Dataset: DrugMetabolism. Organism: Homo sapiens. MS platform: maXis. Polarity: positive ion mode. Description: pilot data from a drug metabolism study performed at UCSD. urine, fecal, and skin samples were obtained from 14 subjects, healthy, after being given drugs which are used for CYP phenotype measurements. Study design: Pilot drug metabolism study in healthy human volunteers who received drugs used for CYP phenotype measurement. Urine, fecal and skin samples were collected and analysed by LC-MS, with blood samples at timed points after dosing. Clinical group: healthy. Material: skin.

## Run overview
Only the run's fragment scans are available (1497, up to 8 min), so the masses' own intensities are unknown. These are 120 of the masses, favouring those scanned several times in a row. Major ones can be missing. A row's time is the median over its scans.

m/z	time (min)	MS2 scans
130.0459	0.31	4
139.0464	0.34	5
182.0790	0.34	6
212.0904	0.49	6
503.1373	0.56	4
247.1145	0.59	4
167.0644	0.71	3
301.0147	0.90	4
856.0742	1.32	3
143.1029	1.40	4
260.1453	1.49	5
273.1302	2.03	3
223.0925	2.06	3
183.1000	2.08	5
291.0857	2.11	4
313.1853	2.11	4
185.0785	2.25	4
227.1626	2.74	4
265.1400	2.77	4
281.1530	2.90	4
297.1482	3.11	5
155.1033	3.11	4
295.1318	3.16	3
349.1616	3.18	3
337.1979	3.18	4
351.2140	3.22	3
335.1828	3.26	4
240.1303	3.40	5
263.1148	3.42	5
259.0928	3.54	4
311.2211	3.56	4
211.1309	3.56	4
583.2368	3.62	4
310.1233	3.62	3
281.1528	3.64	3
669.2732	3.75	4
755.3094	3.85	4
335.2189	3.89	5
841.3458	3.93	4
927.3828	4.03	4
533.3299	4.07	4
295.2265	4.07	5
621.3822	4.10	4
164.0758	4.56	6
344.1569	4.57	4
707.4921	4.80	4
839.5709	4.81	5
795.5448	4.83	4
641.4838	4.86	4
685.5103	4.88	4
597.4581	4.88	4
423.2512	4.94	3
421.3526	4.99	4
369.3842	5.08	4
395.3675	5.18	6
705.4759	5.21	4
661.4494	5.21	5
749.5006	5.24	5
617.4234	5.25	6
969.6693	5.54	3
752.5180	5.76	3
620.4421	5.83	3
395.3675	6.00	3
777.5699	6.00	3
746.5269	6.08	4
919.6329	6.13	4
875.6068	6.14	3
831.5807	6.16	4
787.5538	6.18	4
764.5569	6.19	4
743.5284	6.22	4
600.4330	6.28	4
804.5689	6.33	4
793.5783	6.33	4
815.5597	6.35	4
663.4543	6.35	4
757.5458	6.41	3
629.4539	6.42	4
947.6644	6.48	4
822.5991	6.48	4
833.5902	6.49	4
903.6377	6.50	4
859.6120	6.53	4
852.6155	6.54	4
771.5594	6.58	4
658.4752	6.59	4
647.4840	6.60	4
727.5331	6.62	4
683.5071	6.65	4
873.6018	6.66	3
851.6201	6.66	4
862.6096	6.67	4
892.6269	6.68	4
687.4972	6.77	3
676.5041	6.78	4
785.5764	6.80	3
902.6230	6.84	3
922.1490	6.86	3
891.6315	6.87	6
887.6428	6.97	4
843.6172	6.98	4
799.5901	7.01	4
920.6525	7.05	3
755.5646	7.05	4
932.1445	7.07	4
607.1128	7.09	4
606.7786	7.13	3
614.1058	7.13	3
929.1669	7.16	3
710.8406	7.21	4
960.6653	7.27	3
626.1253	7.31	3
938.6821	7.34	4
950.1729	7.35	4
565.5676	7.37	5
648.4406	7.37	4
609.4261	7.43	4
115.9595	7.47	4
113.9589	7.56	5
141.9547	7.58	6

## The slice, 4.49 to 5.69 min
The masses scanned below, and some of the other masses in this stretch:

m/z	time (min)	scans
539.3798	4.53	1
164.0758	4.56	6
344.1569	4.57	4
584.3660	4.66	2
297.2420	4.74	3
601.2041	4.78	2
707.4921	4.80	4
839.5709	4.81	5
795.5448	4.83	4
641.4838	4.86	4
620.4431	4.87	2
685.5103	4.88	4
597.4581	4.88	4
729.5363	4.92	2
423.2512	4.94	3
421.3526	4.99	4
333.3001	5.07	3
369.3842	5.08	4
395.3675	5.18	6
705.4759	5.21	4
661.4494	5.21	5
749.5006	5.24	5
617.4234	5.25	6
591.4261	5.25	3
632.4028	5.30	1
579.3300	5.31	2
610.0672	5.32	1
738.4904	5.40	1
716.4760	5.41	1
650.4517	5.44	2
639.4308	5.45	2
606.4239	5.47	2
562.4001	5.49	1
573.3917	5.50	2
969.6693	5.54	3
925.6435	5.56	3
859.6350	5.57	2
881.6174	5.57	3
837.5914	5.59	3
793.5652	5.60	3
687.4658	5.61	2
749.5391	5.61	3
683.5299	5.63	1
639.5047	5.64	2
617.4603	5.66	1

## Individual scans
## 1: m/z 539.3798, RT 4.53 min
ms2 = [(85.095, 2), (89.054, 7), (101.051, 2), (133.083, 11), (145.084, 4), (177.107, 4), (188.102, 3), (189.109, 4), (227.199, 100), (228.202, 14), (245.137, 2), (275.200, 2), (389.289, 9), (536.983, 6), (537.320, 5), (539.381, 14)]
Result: Ion formula probably C26H56N2O7P+. This ion alone may not settle the call. (p = 0.74).
Peaks:
  539.381 = C26H56N2O7P+ precursor
  227.199 = C14H27O2+

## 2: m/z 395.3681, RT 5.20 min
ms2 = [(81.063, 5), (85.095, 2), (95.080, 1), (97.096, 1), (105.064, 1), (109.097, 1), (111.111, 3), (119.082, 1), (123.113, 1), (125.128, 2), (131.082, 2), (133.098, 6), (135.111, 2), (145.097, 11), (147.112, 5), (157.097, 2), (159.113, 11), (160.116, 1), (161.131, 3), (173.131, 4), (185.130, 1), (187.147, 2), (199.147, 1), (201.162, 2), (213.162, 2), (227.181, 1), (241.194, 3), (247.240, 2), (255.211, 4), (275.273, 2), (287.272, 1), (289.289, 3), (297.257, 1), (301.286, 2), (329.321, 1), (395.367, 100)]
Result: Ion formula probably C29H47+. This scan alone may not settle the call.

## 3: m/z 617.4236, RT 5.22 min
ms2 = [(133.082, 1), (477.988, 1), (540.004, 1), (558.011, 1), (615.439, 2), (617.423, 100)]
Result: Ion formula probably C33H61O10+.

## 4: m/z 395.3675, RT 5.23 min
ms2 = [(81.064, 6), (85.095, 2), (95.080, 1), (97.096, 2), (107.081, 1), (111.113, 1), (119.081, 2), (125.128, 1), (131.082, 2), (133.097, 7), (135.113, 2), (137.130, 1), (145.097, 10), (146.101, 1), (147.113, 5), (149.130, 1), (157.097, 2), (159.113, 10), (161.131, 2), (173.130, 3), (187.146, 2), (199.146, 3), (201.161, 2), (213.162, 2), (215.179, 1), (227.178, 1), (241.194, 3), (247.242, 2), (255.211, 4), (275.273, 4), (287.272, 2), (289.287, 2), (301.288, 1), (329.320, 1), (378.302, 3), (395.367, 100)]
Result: Ion formula probably C29H47+. This scan alone may not settle the call.

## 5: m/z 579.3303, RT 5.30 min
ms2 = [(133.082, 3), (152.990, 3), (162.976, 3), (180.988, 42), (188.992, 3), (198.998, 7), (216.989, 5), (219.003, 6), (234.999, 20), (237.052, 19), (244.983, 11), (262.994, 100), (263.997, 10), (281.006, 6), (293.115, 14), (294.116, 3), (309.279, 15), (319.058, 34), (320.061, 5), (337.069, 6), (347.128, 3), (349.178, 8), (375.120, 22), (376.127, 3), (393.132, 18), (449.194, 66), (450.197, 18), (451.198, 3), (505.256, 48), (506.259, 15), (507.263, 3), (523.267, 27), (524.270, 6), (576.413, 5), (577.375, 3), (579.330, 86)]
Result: Ion formula probably C28H52O10P+. (p = 0.67).
Peaks:
  579.330 = C28H52O10P+ precursor
  523.267 = C24H44O10P+
  505.256 = C24H42O9P+
  449.194 = C20H34O9P+
  393.132 = C16H26O9P+
  349.178 = C16H30O6P+
  337.069 = C12H18O9P+
  309.279 = C20H37O2+
  244.983 = C8H6O7P+
  219.003 = C7H8O6P+
  216.989 = C7H6O6P+
  198.998 = C4H8O7P+
  180.988 = C4H6O6P+

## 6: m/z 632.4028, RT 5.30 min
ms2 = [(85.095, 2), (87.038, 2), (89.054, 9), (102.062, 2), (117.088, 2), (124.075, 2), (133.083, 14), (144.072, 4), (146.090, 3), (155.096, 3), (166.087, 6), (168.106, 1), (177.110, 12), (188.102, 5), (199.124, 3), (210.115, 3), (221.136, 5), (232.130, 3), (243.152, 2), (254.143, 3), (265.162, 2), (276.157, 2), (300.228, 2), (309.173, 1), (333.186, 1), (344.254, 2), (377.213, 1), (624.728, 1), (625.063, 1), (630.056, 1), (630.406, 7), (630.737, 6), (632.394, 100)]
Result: Ion formula probably C32H58NO11+.

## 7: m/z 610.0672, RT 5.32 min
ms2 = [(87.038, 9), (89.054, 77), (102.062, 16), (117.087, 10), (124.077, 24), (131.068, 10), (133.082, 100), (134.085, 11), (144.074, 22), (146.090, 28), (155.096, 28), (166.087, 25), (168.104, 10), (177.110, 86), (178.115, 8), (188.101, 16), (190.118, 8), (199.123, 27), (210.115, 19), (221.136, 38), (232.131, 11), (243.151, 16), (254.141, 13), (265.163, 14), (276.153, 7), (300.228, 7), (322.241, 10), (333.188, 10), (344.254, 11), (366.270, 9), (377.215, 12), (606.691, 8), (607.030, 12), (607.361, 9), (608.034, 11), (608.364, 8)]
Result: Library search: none. Formula: undetermined. Fragments with one fitting formula: 146.090 C5H12N3O2+, 124.077 C7H10NO+.

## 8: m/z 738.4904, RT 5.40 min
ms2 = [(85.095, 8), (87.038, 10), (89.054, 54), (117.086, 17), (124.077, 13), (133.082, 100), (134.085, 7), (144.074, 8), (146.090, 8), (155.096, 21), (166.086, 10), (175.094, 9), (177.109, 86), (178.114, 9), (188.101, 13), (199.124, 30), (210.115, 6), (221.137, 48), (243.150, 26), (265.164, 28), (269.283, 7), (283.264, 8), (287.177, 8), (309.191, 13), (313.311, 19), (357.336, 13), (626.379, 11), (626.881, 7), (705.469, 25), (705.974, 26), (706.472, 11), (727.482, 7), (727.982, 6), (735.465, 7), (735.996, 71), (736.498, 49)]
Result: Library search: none. Formula: undetermined. Fragments with one fitting formula: 146.090 C5H12N3O2+, 124.077 C7H10NO+.

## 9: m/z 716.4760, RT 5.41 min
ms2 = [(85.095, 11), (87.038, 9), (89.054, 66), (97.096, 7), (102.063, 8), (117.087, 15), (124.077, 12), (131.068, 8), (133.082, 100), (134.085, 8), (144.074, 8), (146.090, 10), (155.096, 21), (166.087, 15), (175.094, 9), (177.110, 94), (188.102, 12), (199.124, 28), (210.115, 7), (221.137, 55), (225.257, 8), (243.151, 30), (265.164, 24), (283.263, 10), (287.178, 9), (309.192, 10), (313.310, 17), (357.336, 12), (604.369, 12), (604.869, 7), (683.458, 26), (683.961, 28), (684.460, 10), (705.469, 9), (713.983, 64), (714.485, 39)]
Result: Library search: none. Formula: undetermined. Fragments with one fitting formula: 146.090 C5H12N3O2+, 124.077 C7H10NO+.

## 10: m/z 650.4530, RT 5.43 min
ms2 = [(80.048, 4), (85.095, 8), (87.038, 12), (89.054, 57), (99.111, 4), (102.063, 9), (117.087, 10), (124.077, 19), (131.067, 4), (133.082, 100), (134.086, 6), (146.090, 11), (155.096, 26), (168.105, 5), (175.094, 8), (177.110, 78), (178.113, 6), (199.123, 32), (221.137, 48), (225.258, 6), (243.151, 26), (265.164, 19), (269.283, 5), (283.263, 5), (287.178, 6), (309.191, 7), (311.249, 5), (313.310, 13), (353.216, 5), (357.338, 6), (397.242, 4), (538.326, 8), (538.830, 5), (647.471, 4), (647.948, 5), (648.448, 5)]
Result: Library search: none. Formula: undetermined. Fragments with one fitting formula: 146.090 C5H12N3O2+, 124.077 C7H10NO+.

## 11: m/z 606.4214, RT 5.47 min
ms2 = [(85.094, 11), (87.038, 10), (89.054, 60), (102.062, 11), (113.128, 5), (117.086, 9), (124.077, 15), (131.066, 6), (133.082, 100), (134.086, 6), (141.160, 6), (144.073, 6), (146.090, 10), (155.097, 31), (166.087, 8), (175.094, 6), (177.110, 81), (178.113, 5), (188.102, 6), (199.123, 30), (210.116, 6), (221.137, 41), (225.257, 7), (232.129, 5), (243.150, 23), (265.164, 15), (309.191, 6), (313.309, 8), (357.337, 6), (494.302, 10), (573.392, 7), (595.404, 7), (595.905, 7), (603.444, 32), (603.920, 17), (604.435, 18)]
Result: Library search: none. Formula: undetermined. Fragments with one fitting formula: 146.090 C5H12N3O2+, 124.077 C7H10NO+.

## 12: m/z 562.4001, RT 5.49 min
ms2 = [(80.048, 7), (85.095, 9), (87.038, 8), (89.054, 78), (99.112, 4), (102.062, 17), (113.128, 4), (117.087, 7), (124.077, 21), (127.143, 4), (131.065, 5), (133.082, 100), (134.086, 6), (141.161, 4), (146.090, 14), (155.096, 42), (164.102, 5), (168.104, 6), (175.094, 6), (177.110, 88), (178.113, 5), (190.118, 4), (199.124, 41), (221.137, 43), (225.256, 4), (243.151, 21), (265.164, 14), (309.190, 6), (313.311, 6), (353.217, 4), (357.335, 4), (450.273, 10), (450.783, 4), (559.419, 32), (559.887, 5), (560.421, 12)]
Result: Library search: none. Formula: undetermined. Fragments with one fitting formula: 146.090 C5H12N3O2+, 124.077 C7H10NO+.

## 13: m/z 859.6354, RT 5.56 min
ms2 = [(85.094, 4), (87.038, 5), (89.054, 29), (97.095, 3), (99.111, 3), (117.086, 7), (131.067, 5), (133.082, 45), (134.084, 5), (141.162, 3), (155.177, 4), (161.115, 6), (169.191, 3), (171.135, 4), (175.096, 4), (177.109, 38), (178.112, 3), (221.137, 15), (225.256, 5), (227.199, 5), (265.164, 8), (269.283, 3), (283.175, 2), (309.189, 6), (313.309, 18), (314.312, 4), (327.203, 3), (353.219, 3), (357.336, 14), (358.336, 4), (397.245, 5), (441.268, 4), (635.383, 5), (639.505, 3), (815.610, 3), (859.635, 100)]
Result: Ion formula probably C44H91O15+. This ion alone may not settle the call. (p = 0.82).
Peaks:
  859.635 = C44H91O15+ precursor
  815.610 = C42H87O14+
  639.505 = C34H71O10+
  635.383 = C28H59O15+
  441.268 = C20H41O10+
  397.245 = C18H37O9+
  357.336 = C22H45O3+
  327.203 = C14H31O8+
  313.309 = C20H41O2+
  309.189 = C14H29O7+
  283.175 = C12H27O7+
  269.283 = C18H37O+
  265.164 = C12H25O6+
  227.199 = C14H27O2+
  225.256 = C16H33+
  221.137 = C10H21O5+
  177.109 = C8H17O4+
  175.096 = C8H15O4+
  141.162 = C10H21+

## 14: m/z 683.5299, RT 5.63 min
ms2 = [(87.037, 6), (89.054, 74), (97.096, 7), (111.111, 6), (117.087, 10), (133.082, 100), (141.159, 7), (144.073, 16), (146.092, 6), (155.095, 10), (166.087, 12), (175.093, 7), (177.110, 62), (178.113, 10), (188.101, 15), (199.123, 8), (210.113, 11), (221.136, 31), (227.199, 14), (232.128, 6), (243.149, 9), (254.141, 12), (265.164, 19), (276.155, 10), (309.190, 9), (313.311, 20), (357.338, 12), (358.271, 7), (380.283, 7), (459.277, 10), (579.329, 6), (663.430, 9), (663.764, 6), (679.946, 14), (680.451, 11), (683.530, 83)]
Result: Ion formula probably C36H75O11+. This scan alone may not settle the call. Some main peaks are unassigned, so the spectrum may be mixed.

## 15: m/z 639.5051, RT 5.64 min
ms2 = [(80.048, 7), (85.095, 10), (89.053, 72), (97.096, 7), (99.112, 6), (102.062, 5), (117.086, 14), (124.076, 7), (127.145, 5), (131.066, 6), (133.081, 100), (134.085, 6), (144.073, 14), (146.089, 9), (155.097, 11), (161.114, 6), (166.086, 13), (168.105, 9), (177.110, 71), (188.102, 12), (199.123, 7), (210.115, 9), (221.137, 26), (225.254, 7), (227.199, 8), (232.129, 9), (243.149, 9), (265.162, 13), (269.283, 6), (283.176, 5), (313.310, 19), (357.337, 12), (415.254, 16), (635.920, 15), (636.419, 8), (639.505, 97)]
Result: Ion formula probably C34H71O10+. This scan alone may not settle the call.

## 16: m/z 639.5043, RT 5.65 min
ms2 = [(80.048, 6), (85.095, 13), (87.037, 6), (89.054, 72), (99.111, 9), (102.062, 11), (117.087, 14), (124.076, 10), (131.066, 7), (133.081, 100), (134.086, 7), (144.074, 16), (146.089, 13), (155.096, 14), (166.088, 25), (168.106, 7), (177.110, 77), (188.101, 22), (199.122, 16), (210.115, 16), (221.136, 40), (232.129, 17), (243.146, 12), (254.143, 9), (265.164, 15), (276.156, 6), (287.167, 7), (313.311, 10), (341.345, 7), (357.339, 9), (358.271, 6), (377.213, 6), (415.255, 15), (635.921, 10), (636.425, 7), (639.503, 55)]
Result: Ion formula probably C34H71O10+. This scan alone may not settle the call. Some main peaks are unassigned, so the spectrum may be mixed.

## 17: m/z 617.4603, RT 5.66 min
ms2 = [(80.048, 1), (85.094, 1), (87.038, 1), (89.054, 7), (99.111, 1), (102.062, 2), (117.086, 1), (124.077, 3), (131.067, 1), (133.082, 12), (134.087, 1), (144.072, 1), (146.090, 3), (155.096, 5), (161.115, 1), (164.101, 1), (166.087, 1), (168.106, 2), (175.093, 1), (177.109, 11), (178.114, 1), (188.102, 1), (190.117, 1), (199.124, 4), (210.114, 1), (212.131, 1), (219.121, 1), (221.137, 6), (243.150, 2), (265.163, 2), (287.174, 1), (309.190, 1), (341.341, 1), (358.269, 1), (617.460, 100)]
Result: Composition C32H66NaO9+; not identified further. This ion alone may not settle the call.

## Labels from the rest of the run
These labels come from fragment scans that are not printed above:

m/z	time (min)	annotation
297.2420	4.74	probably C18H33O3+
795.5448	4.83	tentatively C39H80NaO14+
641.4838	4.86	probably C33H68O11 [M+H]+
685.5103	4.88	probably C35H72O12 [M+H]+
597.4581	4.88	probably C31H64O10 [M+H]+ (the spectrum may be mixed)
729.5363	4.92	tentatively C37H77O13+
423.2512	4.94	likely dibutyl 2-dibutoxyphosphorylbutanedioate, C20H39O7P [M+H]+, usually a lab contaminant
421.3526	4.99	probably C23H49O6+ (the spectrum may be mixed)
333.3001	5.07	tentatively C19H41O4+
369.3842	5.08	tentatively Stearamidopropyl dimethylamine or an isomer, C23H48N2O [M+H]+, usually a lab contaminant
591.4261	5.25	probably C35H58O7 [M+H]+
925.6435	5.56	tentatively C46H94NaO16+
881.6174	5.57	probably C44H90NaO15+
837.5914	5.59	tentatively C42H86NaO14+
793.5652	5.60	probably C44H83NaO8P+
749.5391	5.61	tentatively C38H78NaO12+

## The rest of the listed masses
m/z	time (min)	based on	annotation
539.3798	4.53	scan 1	tentatively C26H56N2O7P+
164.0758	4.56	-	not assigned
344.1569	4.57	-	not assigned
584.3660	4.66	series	likely a PEG-type polymer or detergent, one of a series 44.026 Da apart in neutral mass
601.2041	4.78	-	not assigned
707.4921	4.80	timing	probably [M+Na]+ of the molecule that gives 685.5103 (C35H72O12)
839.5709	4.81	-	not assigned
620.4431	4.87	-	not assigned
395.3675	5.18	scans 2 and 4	tentatively C29H47+
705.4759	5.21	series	likely a PEG-type polymer or detergent, one of a series 44.026 Da apart in neutral mass
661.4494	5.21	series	likely a PEG-type polymer or detergent, one of a series 44.026 Da apart in neutral mass
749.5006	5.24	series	likely a PEG-type polymer or detergent, one of a series 44.026 Da apart in neutral mass
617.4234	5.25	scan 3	tentatively C33H61O10+, in a PEG-type series, so probably a contaminant
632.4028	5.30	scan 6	tentatively C32H58NO11+
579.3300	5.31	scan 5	tentatively C28H52O10P+
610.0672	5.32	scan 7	not assigned
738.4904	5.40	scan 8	not assigned
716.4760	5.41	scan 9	not assigned
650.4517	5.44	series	likely a PEG-type polymer or detergent, one of a series 44.026 Da apart in neutral mass
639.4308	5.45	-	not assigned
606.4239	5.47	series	likely a PEG-type polymer or detergent, one of a series 44.026 Da apart in neutral mass
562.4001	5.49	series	likely a PEG-type polymer or detergent, one of a series 44.026 Da apart in neutral mass
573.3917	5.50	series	likely a PEG-type polymer or detergent, one of a series 44.026 Da apart in neutral mass
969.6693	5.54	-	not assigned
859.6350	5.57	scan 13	tentatively C44H91O15+
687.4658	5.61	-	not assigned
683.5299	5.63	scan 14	tentatively C36H75O11+ (the spectrum may be mixed)
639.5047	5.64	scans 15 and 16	tentatively C34H71O10+
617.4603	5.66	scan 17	probably C32H66NaO9+

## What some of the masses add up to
- At 4.88 min, 2 masses probably come from one molecule, C35H72O12: 685.5103 [M+H]+ and 707.4921 [M+Na]+.